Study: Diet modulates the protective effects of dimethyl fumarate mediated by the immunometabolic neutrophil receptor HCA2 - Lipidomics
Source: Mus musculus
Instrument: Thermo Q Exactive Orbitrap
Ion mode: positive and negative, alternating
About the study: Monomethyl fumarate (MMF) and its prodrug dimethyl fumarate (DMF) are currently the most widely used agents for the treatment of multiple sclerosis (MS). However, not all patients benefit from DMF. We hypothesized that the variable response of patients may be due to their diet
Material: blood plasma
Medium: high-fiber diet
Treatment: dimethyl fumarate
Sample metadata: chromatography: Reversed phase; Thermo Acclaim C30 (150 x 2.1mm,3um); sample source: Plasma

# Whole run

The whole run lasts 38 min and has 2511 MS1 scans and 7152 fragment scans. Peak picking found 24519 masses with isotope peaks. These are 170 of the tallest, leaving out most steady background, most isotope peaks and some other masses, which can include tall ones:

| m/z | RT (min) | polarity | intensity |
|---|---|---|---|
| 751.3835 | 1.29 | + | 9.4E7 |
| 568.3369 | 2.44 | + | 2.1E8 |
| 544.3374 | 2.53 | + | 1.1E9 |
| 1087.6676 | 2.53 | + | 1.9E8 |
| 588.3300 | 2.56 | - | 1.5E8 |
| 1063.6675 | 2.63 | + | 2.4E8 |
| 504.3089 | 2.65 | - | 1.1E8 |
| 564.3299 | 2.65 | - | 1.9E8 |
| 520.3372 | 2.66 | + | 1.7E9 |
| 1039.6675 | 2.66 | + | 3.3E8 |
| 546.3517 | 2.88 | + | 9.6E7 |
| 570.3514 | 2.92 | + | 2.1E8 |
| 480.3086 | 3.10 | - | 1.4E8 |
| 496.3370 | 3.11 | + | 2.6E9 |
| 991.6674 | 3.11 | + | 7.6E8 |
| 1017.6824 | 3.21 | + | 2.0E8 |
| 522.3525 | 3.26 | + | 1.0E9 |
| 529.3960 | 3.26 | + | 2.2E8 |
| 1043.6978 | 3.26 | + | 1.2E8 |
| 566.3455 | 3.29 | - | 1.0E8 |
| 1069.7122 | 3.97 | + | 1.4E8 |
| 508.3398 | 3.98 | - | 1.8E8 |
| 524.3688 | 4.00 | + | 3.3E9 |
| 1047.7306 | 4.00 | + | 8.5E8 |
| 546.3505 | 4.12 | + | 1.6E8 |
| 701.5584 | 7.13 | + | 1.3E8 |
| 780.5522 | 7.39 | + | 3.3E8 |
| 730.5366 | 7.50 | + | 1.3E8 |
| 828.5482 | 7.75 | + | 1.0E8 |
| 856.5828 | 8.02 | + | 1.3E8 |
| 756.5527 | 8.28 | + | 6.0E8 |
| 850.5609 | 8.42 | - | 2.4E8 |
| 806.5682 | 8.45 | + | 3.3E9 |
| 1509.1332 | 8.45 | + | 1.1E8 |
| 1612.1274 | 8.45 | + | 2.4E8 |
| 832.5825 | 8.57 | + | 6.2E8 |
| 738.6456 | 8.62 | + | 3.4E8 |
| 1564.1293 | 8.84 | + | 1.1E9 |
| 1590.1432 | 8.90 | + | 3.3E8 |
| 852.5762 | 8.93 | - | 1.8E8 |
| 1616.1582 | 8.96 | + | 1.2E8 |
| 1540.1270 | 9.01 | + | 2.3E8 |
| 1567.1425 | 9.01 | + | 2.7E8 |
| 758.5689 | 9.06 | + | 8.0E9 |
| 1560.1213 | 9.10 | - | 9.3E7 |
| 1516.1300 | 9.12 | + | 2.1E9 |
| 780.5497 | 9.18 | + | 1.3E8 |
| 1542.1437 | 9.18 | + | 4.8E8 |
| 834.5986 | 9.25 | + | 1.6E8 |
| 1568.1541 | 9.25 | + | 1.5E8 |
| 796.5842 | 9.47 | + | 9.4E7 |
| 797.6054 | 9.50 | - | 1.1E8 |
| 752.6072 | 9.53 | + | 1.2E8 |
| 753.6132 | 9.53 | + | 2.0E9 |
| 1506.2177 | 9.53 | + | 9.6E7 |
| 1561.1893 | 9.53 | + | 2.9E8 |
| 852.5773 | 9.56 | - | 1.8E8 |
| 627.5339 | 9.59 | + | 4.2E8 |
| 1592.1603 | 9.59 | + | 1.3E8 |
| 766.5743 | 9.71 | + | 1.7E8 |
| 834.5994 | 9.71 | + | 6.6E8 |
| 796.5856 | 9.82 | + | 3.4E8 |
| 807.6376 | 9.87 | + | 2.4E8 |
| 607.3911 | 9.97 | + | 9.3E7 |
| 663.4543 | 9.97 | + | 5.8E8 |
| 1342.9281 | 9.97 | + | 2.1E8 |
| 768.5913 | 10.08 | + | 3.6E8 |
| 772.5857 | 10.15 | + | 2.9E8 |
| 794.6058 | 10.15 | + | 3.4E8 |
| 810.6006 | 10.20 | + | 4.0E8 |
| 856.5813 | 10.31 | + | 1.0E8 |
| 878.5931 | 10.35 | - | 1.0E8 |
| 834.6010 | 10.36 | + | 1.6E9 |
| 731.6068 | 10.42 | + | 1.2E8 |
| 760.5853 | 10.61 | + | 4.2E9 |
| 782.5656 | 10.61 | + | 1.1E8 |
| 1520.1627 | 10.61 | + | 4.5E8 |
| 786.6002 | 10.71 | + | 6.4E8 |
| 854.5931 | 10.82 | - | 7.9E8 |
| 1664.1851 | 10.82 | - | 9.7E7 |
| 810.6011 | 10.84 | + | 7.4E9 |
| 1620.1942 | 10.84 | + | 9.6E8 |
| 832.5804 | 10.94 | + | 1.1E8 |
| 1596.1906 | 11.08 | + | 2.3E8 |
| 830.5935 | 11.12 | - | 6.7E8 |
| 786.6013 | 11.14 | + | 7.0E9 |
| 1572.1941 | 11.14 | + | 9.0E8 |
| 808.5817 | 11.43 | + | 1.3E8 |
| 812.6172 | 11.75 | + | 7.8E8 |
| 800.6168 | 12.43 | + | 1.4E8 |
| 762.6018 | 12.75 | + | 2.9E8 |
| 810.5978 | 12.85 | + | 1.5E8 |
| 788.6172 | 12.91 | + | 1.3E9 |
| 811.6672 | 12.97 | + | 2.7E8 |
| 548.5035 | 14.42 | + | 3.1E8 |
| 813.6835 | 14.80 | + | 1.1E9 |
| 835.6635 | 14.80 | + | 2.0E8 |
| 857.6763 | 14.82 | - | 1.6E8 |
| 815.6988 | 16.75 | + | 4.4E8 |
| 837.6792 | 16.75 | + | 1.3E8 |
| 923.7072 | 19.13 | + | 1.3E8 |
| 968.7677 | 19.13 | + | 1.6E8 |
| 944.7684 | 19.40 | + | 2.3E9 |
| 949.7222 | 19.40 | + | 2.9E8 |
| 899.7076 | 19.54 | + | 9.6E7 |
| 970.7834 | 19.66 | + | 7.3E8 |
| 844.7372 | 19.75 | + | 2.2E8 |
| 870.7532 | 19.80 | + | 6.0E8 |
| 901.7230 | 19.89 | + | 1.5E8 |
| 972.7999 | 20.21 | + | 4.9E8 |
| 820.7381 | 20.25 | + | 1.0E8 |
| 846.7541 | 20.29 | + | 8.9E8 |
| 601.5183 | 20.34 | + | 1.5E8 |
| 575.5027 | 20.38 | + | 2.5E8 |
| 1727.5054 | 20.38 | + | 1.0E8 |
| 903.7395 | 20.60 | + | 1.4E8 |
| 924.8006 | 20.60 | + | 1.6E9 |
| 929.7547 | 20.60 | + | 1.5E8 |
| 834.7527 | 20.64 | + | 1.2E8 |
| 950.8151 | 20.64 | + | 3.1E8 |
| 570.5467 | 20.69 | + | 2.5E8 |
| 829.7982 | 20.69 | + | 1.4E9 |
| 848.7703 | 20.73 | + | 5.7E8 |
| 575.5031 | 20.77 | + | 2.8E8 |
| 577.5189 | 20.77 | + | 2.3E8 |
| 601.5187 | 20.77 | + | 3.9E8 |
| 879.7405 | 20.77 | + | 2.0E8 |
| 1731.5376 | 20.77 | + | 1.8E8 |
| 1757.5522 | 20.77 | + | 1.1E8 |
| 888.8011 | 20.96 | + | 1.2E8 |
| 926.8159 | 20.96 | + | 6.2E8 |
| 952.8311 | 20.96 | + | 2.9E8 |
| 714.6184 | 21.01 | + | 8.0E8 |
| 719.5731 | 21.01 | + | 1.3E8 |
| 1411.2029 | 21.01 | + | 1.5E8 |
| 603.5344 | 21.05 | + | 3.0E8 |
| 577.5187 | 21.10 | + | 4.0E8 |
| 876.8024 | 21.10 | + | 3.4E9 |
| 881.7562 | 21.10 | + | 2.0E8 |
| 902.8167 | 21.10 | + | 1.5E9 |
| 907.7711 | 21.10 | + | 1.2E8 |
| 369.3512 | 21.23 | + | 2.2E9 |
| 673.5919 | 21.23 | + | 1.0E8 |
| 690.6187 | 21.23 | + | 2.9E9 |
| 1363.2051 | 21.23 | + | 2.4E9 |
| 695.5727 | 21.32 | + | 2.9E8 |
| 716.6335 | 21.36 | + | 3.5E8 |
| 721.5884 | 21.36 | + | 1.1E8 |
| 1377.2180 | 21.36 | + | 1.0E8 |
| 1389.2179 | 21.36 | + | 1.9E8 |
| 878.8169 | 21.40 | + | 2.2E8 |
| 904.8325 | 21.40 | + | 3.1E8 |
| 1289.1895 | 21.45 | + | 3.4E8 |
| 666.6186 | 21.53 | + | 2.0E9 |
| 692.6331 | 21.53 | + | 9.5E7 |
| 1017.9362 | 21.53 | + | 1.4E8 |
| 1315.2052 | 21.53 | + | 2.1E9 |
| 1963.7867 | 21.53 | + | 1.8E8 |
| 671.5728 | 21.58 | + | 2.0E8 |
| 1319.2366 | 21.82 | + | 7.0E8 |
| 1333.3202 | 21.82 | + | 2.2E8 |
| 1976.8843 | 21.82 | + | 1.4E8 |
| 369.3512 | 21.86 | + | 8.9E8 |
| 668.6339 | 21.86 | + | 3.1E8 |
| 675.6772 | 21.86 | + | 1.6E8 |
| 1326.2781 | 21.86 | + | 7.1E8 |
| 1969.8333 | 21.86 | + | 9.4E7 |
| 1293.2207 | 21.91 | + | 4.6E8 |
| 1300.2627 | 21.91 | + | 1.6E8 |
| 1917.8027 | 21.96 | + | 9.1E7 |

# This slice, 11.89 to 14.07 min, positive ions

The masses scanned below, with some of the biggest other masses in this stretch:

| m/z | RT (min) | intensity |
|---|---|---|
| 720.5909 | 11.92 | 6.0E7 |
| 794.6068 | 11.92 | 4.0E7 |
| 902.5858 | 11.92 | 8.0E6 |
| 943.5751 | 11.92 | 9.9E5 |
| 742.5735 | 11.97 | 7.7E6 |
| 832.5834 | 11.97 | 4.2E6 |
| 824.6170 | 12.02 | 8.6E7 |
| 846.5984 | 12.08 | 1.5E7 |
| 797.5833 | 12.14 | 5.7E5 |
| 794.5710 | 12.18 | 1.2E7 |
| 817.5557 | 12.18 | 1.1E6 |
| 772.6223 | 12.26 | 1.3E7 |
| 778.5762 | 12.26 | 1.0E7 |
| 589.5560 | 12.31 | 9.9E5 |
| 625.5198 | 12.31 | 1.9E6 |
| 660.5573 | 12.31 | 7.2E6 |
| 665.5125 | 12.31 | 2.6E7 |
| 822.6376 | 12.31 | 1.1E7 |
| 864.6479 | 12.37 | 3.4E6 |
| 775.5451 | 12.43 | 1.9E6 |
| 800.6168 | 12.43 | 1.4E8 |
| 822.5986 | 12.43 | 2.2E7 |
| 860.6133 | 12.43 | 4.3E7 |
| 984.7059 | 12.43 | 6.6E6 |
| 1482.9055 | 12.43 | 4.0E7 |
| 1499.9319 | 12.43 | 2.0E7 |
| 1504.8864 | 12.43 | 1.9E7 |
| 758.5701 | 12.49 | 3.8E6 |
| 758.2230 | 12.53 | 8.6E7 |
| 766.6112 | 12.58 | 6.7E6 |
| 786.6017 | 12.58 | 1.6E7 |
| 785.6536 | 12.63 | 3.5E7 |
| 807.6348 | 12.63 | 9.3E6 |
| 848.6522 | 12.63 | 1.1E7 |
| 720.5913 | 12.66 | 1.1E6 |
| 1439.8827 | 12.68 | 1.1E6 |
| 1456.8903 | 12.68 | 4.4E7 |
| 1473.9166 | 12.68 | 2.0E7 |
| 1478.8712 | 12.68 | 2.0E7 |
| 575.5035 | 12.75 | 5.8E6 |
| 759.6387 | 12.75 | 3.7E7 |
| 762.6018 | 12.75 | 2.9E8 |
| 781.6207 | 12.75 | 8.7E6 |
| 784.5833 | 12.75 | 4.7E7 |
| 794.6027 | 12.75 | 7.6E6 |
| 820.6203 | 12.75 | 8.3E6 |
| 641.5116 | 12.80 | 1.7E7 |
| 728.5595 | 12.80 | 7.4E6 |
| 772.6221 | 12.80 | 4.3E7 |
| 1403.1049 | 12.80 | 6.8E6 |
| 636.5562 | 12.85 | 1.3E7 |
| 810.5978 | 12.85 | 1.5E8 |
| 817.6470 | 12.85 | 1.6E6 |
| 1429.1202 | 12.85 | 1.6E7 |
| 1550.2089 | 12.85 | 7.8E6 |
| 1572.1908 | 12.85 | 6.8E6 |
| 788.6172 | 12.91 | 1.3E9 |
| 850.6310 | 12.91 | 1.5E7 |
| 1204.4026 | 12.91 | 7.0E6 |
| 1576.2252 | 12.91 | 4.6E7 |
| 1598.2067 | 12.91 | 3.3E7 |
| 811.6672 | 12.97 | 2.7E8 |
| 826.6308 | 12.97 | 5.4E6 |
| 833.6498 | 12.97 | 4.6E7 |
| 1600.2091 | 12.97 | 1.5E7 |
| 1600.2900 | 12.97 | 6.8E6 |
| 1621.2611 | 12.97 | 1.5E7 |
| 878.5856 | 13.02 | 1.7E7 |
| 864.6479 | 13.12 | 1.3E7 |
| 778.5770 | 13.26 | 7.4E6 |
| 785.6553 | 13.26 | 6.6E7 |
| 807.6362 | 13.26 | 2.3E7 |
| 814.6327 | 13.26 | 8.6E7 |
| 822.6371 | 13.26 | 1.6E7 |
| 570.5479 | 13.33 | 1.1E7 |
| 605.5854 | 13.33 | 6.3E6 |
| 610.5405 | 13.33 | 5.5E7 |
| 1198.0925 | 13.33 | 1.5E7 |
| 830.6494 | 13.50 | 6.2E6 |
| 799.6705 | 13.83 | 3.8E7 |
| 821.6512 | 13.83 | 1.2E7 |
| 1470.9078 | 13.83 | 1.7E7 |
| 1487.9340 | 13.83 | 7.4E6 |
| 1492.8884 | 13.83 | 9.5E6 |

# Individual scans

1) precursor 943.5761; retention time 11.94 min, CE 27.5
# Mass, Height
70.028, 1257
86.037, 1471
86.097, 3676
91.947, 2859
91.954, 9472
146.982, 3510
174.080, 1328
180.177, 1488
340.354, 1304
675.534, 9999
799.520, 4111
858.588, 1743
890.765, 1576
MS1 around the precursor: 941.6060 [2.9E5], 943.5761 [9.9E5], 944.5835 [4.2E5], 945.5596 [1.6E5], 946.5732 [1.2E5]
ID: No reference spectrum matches. No confident formula. Fragments with one fitting formula: 86.097 C5H12N+, 70.028 C3H4NO+.

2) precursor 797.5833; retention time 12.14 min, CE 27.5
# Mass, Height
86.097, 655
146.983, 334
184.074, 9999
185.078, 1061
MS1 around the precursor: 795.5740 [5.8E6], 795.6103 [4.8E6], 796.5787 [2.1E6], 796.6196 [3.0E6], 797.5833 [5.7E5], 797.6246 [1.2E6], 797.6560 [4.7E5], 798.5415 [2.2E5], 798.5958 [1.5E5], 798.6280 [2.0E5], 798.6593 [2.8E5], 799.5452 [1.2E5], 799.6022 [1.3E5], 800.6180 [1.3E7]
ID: Best ion formula, uncertain: C42H83N2NaO8P+. Another ion of the same compound would help confirm this. The spectrum may be mixed.
Peaks:
86.097: C5H12N+

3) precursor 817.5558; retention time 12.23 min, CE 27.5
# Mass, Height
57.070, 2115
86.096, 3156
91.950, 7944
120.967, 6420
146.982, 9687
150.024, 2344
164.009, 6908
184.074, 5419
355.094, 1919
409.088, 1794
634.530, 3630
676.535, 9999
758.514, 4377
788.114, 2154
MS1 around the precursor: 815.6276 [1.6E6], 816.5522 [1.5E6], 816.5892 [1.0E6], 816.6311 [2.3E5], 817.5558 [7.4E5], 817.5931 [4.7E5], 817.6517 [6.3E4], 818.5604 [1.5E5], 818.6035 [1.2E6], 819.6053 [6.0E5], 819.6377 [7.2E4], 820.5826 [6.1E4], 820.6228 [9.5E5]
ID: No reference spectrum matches. No confident formula. Neutral losses: C2H8NO4P to 676.535. Fragments with one fitting formula: 86.096 C5H12N+, 57.070 C4H9+.

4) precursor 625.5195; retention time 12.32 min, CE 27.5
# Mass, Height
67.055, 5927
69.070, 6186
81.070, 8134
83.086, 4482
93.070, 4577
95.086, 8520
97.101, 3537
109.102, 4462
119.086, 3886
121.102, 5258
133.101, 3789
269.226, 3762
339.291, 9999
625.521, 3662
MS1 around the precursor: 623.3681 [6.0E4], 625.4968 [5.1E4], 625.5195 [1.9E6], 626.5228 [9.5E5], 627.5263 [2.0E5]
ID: Likely formula C41H70O5 ([M+H-H2O]+, ion C41H69O4+). Class: Glycerolipids.
Peaks:
625.521: precursor
339.291: C21H39O3+
269.226: C20H29+
133.101: C10H13+
121.102: C9H13+
119.086: C9H11+
109.102: C8H13+
97.101: C7H13+
95.086: C7H11+
93.070: C7H9+
83.086: C6H11+
81.070: C6H9+
69.070: C5H9+
67.055: C5H7+

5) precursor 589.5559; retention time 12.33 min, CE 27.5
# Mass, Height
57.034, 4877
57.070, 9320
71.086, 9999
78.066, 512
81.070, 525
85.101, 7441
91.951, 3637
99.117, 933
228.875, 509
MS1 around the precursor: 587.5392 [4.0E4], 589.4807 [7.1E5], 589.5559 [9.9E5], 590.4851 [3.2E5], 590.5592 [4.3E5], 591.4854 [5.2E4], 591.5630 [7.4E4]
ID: The ion is C39H73O3+.
Peaks:
99.117: C7H15+
85.101: C6H13+
81.070: C6H9+
71.086: C5H11+
57.070: C4H9+
57.034: C3H5O+

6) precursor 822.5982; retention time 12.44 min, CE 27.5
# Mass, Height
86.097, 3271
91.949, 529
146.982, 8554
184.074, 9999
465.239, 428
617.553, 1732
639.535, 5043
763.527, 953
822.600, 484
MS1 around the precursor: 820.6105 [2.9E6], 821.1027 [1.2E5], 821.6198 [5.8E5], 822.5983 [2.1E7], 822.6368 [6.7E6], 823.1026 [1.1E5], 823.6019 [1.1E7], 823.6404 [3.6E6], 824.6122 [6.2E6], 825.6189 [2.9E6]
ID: The ion is C45H86NNaO8P+. Another ion of the same compound would help confirm this.
Peaks:
822.600: precursor
763.527: C42H77NaO8P+ loss of C3H9N
465.239: C23H39NaO6P+
146.982: C2H5NaO4P+
86.097: C5H12N+

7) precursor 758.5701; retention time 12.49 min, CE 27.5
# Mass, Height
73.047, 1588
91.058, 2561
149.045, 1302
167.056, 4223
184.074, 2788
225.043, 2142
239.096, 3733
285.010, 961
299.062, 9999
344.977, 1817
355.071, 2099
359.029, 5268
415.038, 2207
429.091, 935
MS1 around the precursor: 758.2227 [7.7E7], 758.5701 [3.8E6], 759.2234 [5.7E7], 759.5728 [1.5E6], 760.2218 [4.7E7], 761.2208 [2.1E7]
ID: Likely siloxane background ion. The spectrum may be mixed.

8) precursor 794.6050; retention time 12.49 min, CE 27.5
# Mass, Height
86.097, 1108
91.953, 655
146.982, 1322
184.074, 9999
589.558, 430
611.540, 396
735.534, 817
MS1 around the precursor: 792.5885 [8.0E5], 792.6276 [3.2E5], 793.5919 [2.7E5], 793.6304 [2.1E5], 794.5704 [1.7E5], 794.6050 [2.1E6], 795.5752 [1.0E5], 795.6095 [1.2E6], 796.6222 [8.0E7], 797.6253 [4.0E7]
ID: Likely formula C46H84NO7P ([M+H]+, ion C46H85NO7P+). This scan alone may not settle the call.
Peaks:
735.534: C43H76O7P+ loss of C3H9N
589.558: C39H73O3+
184.074: C5H15NO4P+
86.097: C5H12N+

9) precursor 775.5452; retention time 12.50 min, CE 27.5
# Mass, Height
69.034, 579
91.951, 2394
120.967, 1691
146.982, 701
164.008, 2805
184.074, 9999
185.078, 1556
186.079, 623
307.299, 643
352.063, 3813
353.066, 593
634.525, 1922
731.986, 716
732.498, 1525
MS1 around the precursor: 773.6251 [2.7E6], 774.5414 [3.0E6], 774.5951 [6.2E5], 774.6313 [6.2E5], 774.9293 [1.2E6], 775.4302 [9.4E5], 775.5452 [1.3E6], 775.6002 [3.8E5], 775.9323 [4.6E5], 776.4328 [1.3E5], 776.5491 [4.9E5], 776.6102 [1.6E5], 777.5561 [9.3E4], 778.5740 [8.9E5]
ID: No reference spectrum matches. No confident formula. The spectrum may be mixed.

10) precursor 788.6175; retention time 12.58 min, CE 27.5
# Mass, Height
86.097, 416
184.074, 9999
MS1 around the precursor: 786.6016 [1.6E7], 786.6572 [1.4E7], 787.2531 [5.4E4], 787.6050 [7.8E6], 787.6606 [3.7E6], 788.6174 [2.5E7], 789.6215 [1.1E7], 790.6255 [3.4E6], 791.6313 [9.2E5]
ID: Lipid: PC 36:1 (C44H86NO8P, [M+H]+).
Peaks:
184.074: C5H15NO4P+
86.097: C5H12N+

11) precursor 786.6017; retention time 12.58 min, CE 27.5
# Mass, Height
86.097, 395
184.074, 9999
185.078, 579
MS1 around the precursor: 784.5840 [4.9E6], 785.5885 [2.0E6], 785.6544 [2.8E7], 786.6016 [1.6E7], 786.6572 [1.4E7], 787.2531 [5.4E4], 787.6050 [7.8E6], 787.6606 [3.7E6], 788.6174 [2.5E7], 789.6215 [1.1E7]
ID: [M+H]+ of PC 36:2, C44H84NO8P (rule-based lipid annotation).
Peaks:
184.074: C5H15NO4P+

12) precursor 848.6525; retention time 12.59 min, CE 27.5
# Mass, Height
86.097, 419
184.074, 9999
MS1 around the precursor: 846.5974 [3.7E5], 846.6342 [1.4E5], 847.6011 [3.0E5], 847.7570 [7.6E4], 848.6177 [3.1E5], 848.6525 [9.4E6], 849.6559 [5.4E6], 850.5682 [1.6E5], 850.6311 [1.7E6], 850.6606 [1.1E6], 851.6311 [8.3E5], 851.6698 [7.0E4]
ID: ether phosphatidylcholine; PC O-42:6; C50H90NO7P; [M+H]+.
Peaks:
184.074: C5H15NO4P+
86.097: C5H12N+

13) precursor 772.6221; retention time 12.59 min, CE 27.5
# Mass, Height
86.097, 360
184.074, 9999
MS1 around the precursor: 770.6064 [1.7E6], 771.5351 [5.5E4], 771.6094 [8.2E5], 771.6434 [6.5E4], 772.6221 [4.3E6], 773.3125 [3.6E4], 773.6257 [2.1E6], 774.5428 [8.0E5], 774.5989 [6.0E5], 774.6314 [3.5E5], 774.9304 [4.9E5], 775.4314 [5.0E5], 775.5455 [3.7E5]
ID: [M+H]+ of PC O-36:2, C44H86NO7P.
Peaks:
184.074: C5H15NO4P+

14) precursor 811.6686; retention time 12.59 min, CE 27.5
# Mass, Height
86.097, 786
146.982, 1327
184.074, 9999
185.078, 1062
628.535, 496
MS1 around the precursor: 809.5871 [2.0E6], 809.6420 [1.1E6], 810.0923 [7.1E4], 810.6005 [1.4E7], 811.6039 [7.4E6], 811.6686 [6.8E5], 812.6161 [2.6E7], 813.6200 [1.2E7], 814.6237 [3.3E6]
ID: [M+H]+ of SM 42:3;O2, C47H91N2O6P.
Peaks:
184.074: C5H15NO4P+
86.097: C5H12N+

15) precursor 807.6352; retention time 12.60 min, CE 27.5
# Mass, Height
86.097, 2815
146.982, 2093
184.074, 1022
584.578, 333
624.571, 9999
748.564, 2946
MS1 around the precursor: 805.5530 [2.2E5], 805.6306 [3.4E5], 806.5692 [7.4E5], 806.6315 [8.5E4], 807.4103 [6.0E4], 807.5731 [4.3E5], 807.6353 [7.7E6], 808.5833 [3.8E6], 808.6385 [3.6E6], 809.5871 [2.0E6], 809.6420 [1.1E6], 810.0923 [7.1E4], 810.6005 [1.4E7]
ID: [M+Na]+ of SM 40:2;O2, C45H89N2O6P.
Peaks:
748.564: C42H80NNaO6P+ loss of C3H9N
146.982: C2H5NaO4P+
86.097: C5H12N+

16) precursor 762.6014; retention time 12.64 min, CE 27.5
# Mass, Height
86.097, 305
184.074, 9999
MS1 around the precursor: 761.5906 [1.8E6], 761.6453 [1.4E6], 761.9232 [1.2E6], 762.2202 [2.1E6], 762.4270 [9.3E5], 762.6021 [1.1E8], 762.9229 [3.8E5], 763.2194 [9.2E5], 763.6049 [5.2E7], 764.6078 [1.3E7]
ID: [M+H]+ of PC 34:0, C42H84NO8P.
Peaks:
184.074: C5H15NO4P+

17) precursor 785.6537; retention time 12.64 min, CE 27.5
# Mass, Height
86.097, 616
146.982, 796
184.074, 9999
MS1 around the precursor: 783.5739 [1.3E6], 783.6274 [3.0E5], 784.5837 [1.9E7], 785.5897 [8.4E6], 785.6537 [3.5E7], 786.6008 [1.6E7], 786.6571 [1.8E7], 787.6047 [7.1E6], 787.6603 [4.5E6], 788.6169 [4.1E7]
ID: Appears at about the same time as scan 15, and the two masses fit one molecule, C45H89N2O6P, as [M+Na]+ there and [M+H]+ here. [M+H]+ of SM 40:2;O2, C45H89N2O6P.
Peaks:
184.074: C5H15NO4P+
86.097: C5H12N+

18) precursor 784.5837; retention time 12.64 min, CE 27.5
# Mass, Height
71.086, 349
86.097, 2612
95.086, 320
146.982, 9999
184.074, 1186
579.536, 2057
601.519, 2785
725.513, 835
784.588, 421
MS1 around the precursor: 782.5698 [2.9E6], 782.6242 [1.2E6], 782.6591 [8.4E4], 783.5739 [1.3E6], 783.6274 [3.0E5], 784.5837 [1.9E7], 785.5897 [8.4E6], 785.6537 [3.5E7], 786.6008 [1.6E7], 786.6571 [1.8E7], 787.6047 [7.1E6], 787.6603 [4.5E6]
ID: Appears at about the same time as scan 16, and the two masses fit one molecule, C42H84NO8P, as [M+H]+ there and [M+Na]+ here. [M+Na]+ of C42H84NO8P. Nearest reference: PC 34:0; the fit is partial. Sum composition; the individual chains are not resolved.
Peaks:
784.588: precursor
725.513: C39H75NaO8P+ loss of C3H9N
146.982: C2H5NaO4P+
95.086: C7H11+
86.097: C5H12N+
71.086: C5H11+

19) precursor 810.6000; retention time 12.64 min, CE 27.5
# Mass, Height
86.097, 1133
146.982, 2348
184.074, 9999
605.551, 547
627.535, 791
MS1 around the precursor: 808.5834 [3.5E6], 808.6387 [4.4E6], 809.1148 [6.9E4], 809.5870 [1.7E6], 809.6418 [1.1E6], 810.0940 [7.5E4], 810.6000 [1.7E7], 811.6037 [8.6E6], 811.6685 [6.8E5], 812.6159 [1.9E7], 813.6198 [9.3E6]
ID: Comes out with scan 10, and together they fit one molecule, C44H86NO8P, as [M+H]+ there and [M+Na]+ here. The ion is then C44H86NNaO8P+.
Peaks:
146.982: C2H5NaO4P+
86.097: C5H12N+

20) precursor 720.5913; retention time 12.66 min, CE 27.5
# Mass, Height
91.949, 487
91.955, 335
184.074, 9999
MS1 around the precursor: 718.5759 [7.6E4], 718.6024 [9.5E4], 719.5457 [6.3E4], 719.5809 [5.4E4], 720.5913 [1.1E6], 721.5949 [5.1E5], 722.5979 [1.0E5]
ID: Lipid: PC O-32:0 (C40H82NO7P, [M+H]+). Only the total of carbons and double bonds is known.
Peaks:
184.074: C5H15NO4P+

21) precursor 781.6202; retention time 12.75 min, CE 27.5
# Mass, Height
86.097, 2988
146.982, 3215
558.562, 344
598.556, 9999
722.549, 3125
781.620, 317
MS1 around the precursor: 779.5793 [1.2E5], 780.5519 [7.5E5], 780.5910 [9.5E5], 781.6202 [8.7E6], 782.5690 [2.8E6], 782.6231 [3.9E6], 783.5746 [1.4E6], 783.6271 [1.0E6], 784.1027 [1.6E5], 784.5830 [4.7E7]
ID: Likely formula C43H87N2O6P ([M+Na]+, ion C43H87N2NaO6P+).
Peaks:
781.620: precursor
722.549: C40H78NNaO6P+ loss of C3H9N
146.982: C2H5NaO4P+
86.097: C5H12N+

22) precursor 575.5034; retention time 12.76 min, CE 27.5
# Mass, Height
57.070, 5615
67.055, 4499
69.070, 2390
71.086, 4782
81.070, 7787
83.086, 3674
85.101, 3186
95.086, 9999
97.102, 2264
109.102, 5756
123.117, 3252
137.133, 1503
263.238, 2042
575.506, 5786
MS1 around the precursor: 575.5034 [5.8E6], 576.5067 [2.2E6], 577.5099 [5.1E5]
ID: The ion is C37H67O4+. Class: Glycerolipids.
Peaks:
575.506: precursor
263.238: C18H31O+
137.133: C10H17+
123.117: C9H15+
109.102: C8H13+
97.102: C7H13+
95.086: C7H11+
85.101: C6H13+
83.086: C6H11+
81.070: C6H9+
71.086: C5H11+
69.070: C5H9+
67.055: C5H7+
57.070: C4H9+

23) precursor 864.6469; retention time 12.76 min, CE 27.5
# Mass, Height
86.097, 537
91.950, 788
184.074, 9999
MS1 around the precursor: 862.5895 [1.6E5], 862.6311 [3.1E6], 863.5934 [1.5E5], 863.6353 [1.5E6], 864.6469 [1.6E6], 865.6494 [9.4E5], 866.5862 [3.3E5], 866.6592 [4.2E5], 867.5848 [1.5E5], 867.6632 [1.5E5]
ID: PC 42:5, C50H90NO8P, [M+H]+; phosphatidylcholine by its class-specific fragments. Only the total of carbons and double bonds is known.
Peaks:
184.074: C5H15NO4P+
86.097: C5H12N+

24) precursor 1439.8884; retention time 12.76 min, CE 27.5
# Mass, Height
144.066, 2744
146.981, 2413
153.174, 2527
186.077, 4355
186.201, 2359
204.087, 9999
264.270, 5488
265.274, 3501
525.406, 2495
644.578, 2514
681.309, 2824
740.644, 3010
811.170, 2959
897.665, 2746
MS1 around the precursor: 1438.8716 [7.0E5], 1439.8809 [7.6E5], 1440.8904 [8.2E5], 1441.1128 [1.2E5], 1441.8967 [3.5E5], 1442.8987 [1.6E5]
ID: Best ion formula, uncertain: C71H128N3O26+. What was isolated is the M+1 isotope of that ion.

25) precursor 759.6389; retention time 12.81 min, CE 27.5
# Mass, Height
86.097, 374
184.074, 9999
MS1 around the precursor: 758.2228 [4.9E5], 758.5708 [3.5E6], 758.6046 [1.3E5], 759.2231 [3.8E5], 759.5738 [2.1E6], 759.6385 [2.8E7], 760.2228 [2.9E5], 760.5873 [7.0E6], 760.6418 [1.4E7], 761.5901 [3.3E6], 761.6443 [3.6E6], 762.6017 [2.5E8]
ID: Appears at about the same time as scan 21, and together they fit one molecule, C43H87N2O6P, as [M+Na]+ there and [M+H]+ here. Level 3: SM 38:1;O2 | C43H87N2O6P | [M+H]+.
Peaks:
184.074: C5H15NO4P+

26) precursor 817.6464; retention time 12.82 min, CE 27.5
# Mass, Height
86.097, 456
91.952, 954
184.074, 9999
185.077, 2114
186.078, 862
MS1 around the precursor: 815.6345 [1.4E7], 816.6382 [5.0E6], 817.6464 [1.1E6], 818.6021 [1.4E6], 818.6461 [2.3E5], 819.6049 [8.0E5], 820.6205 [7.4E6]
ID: The ion is C45H90N2O8P+. Another ion of the same compound would help confirm this.
Peaks:
184.074: C5H15NO4P+
86.097: C5H12N+

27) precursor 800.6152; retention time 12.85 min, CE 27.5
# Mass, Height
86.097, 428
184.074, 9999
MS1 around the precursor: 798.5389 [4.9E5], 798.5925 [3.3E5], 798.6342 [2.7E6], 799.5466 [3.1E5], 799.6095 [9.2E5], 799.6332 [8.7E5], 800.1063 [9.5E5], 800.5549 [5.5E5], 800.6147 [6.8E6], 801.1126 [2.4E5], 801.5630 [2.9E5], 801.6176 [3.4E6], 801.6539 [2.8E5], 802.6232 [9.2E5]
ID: The ion is C45H87NO8P+.
Peaks:
184.074: C5H15NO4P+
86.097: C5H12N+

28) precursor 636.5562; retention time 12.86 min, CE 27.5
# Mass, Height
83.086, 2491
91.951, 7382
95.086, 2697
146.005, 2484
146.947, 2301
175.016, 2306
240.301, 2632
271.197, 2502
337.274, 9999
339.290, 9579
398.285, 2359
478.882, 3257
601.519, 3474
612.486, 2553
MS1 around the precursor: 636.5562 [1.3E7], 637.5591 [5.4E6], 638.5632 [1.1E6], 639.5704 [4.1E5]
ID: Lipid: DG 18:1_18:2 (C39H70O5, [M+NH4]+). Double-bond positions are not determined.
Peaks:
601.519: C39H69O4+ loss of H2O + NH3
339.290: C21H39O3+
337.274: C21H37O3+
95.086: C7H11+
83.086: C6H11+

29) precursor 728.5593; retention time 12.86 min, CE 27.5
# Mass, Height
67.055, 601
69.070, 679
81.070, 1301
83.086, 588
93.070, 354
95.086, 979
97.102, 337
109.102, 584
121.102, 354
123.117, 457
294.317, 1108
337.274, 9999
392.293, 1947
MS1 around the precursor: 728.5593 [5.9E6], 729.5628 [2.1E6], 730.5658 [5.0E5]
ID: The ion is C41H79NO7P+.
Peaks:
337.274: C21H37O3+
294.317: C20H40N+
123.117: C9H15+
109.102: C8H13+
95.086: C7H11+
83.086: C6H11+
81.070: C6H9+
69.070: C5H9+
67.055: C5H7+

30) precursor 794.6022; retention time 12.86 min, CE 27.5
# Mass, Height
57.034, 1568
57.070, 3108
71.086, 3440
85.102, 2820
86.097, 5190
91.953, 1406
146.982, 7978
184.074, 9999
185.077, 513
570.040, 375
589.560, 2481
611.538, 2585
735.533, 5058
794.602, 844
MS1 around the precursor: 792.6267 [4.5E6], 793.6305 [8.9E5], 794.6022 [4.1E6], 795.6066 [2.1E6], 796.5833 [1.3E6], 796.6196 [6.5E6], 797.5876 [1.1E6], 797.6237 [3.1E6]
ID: This mass peaks at the same time as that of scan 13, and the two masses fit one molecule, C44H86NO7P, as [M+H]+ there and [M+Na]+ here. That would make the ion C44H86NNaO7P+.
Peaks:
794.602: precursor
735.533: C41H77NaO7P+ loss of C3H9N
146.982: C2H5NaO4P+
86.097: C5H12N+
85.102: C6H13+
71.086: C5H11+
57.070: C4H9+
57.034: C3H5O+

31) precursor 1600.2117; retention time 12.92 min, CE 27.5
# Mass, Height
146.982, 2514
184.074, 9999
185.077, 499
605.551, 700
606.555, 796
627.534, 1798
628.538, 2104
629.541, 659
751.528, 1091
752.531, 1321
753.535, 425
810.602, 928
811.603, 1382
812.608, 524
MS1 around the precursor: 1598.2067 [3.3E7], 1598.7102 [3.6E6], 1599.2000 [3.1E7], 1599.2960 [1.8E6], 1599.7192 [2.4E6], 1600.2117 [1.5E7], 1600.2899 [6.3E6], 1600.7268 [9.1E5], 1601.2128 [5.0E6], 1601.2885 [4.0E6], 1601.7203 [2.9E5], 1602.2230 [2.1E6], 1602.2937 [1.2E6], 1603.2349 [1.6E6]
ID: Best ion formula, uncertain: C90H173N2O16P2+. Another ion of the same compound would help confirm this. Some main peaks are unassigned, so the spectrum may be mixed.

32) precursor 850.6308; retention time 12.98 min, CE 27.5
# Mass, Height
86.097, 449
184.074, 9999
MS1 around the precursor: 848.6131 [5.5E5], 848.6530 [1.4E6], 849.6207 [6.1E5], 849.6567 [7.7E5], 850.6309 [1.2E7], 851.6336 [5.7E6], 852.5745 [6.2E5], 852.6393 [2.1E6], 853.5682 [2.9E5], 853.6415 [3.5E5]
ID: Likely formula C49H88NO8P ([M+H]+, ion C49H89NO8P+).
Peaks:
184.074: C5H15NO4P+
86.097: C5H12N+

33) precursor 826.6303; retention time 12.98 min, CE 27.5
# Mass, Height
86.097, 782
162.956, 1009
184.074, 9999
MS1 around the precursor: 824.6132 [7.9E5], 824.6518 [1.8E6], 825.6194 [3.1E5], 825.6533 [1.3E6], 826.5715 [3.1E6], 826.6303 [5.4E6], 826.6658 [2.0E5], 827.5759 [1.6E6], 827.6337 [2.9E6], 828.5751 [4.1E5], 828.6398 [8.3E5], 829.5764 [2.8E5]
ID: The ion is C47H89NO8P+.
Peaks:
184.074: C5H15NO4P+
86.097: C5H12N+

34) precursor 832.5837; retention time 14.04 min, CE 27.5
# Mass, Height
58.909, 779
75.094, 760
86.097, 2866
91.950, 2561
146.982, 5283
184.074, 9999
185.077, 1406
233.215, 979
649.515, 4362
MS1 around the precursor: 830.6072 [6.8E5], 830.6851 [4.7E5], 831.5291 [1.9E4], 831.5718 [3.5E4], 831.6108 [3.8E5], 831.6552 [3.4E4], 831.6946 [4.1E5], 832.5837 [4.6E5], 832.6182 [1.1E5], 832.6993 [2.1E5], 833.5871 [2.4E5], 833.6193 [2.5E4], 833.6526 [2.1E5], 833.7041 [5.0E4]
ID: Likely formula C48H82NO8P ([M+H]+, ion C48H83NO8P+). This scan alone may not settle the call.
Peaks:
184.074: C5H15NO4P+
86.097: C5H12N+

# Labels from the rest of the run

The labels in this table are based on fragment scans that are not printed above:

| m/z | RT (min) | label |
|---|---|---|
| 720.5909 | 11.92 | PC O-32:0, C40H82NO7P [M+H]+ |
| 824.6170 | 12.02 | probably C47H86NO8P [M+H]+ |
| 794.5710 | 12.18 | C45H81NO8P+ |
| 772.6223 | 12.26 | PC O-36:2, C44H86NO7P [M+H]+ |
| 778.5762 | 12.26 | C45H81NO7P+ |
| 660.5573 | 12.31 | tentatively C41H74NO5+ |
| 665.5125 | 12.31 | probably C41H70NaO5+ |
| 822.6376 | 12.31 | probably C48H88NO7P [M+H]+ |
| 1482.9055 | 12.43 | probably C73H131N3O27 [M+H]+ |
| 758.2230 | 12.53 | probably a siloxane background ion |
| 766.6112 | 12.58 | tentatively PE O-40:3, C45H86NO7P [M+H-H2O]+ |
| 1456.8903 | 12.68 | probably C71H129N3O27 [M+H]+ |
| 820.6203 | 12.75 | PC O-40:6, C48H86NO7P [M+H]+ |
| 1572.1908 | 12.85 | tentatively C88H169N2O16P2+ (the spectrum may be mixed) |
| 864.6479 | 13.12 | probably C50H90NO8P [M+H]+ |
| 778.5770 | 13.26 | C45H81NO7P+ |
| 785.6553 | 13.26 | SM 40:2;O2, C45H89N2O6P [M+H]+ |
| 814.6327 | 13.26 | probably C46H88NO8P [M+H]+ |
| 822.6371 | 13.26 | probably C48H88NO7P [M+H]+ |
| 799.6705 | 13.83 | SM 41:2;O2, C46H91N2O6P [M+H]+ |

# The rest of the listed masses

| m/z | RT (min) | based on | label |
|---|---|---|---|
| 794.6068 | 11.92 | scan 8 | probably C46H84NO7P [M+H]+ |
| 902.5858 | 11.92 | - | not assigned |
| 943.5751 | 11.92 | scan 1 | not assigned |
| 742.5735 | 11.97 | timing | probably [M+Na]+ of the molecule that gives 720.5909 (PC O-32:0) |
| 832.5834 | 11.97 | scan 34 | probably C48H82NO8P [M+H]+ |
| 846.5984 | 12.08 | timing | probably [M+Na]+ of the molecule that gives 824.6170 (C47H86NO8P) |
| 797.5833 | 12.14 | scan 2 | tentatively C42H83N2NaO8P+ (the spectrum may be mixed) |
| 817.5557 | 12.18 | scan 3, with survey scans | probably an isotope peak of 816.5519 |
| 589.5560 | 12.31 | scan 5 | C39H73O3+ |
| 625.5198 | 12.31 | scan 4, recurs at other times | probably C41H70O5 [M+H-H2O]+ (perhaps background, or a peak's tail) |
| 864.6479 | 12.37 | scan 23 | PC 42:5, C50H90NO8P [M+H]+ |
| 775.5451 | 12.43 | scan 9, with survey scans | probably an isotope peak of 774.5418 |
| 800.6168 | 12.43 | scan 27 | C45H87NO8P+ |
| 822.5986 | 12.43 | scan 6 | probably C45H86NNaO8P+ |
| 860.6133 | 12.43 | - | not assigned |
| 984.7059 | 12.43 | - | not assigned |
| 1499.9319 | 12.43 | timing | probably [M+NH4]+ of the molecule that gives 1482.9055 (C73H131N3O27) |
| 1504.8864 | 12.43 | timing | probably [M+Na]+ of the molecule that gives 1482.9055 (C73H131N3O27) |
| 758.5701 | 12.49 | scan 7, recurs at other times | probably a siloxane background ion (perhaps background, or a peak's tail) |
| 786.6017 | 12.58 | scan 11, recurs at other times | PC 36:2, C44H84NO8P [M+H]+ (perhaps background, or a peak's tail) |
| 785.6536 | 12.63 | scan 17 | SM 40:2;O2, C45H89N2O6P [M+H]+ |
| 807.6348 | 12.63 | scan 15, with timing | probably [M+Na]+ of the molecule that gives 785.6536 (SM 40:2;O2) |
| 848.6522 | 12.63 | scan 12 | PC O-42:6, C50H90NO7P [M+H]+ |
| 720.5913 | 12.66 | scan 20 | PC O-32:0, C40H82NO7P [M+H]+ |
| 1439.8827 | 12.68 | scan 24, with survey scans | probably an isotope peak of 1438.8781 |
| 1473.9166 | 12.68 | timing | probably [M+NH4]+ of the molecule that gives 1456.8903 (C71H129N3O27) |
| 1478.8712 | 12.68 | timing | probably [M+Na]+ of the molecule that gives 1456.8903 (C71H129N3O27) |
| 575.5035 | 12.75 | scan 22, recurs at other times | C37H67O4+ (perhaps background, or a peak's tail) |
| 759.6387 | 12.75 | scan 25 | SM 38:1;O2, C43H87N2O6P [M+H]+ |
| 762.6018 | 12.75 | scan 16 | PC 34:0, C42H84NO8P [M+H]+ |
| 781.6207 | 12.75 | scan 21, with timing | probably [M+Na]+ of the molecule that gives 759.6387 (SM 38:1;O2) |
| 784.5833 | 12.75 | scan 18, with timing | probably [M+Na]+ of the molecule that gives 762.6018 (PC 34:0) |
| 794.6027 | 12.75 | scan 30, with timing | probably [M+Na]+ of the molecule that gives 772.6221 (PC O-36:2) |
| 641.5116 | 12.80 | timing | probably [M+Na]+ of the molecule that gives 636.5562 (DG 18:1_18:2) |
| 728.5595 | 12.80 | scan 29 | C41H79NO7P+ |
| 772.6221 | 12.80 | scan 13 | PC O-36:2, C44H86NO7P [M+H]+ |
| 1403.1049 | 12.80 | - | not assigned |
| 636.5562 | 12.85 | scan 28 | DG 18:1_18:2, C39H70O5 [M+NH4]+ |
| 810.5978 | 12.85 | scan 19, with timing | probably [M+Na]+ of the molecule that gives 788.6172 (PC 36:1) |
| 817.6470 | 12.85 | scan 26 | probably C45H90N2O8P+ |
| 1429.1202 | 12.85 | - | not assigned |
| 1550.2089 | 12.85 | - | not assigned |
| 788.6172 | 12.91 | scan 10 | PC 36:1, C44H86NO8P [M+H]+ |
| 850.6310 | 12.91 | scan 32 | probably C49H88NO8P [M+H]+ |
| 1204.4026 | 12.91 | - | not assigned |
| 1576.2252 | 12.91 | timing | probably [2M+H]+ of the molecule that gives 788.6172 (PC 36:1) |
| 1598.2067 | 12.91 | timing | probably [2M+Na]+ of the molecule that gives 788.6172 (PC 36:1) |
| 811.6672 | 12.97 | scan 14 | SM 42:3;O2, C47H91N2O6P [M+H]+ |
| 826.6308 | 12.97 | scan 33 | C47H89NO8P+ |
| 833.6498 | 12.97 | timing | probably [M+Na]+ of the molecule that gives 811.6672 (SM 42:3;O2) |
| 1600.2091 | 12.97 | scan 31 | tentatively C90H173N2O16P2+ (the spectrum may be mixed) |
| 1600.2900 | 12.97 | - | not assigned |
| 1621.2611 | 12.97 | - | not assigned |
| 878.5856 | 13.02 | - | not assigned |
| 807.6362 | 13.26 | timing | probably [M+Na]+ of the molecule that gives 785.6553 (SM 40:2;O2) |
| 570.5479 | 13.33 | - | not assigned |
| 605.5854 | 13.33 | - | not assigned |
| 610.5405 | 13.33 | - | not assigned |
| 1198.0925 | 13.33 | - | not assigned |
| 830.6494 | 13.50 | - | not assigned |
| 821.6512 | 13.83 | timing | probably [M+Na]+ of the molecule that gives 799.6705 (SM 41:2;O2) |
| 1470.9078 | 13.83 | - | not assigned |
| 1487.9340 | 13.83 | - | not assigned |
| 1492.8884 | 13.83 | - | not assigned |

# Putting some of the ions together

- At 11.92 min, 2 masses probably come from one molecule, PC O-32:0 (C40H82NO7P): 720.5909 [M+H]+ and 742.5735 [M+Na]+.
- At 12.02 min, 2 masses probably come from one molecule, C47H86NO8P: 824.6170 [M+H]+ and 846.5984 [M+Na]+.
- At 12.43 min, 3 masses probably come from one molecule, C73H131N3O27: 1482.9055 [M+H]+, 1504.8864 [M+Na]+ and 1499.9319 [M+NH4]+.
- At 12.63 min, 2 masses probably come from one molecule, SM 40:2;O2 (C45H89N2O6P): 785.6536 [M+H]+ and 807.6348 [M+Na]+.
- At 12.68 min, 3 masses probably come from one molecule, C71H129N3O27: 1456.8903 [M+H]+, 1478.8712 [M+Na]+ and 1473.9166 [M+NH4]+.
- At 12.75 min, 2 masses probably come from one molecule, PC 34:0 (C42H84NO8P): 762.6018 [M+H]+ and 784.5833 [M+Na]+.
- At 12.75 min, 2 masses probably come from one molecule, SM 38:1;O2 (C43H87N2O6P): 759.6387 [M+H]+ and 781.6207 [M+Na]+.
- At 12.80 min, 2 masses probably come from one molecule, PC O-36:2 (C44H86NO7P): 772.6221 [M+H]+ and 794.6027 [M+Na]+.
- At 12.85 min, 2 masses probably come from one molecule, DG 18:1_18:2 (C39H70O5): 636.5562 [M+NH4]+ and 641.5116 [M+Na]+.
- At 12.91 min, 4 masses probably come from one molecule, PC 36:1 (C44H86NO8P): 788.6172 [M+H]+, 810.5978 [M+Na]+, 1576.2252 [2M+H]+ and 1598.2067 [2M+Na]+.
- At 12.97 min, 2 masses probably come from one molecule, SM 42:3;O2 (C47H91N2O6P): 811.6672 [M+H]+ and 833.6498 [M+Na]+.
- At 13.26 min, 2 masses probably come from one molecule, SM 40:2;O2 (C45H89N2O6P): 785.6553 [M+H]+ and 807.6362 [M+Na]+.
- At 13.83 min, 2 masses probably come from one molecule, SM 41:2;O2 (C46H91N2O6P): 799.6705 [M+H]+ and 821.6512 [M+Na]+.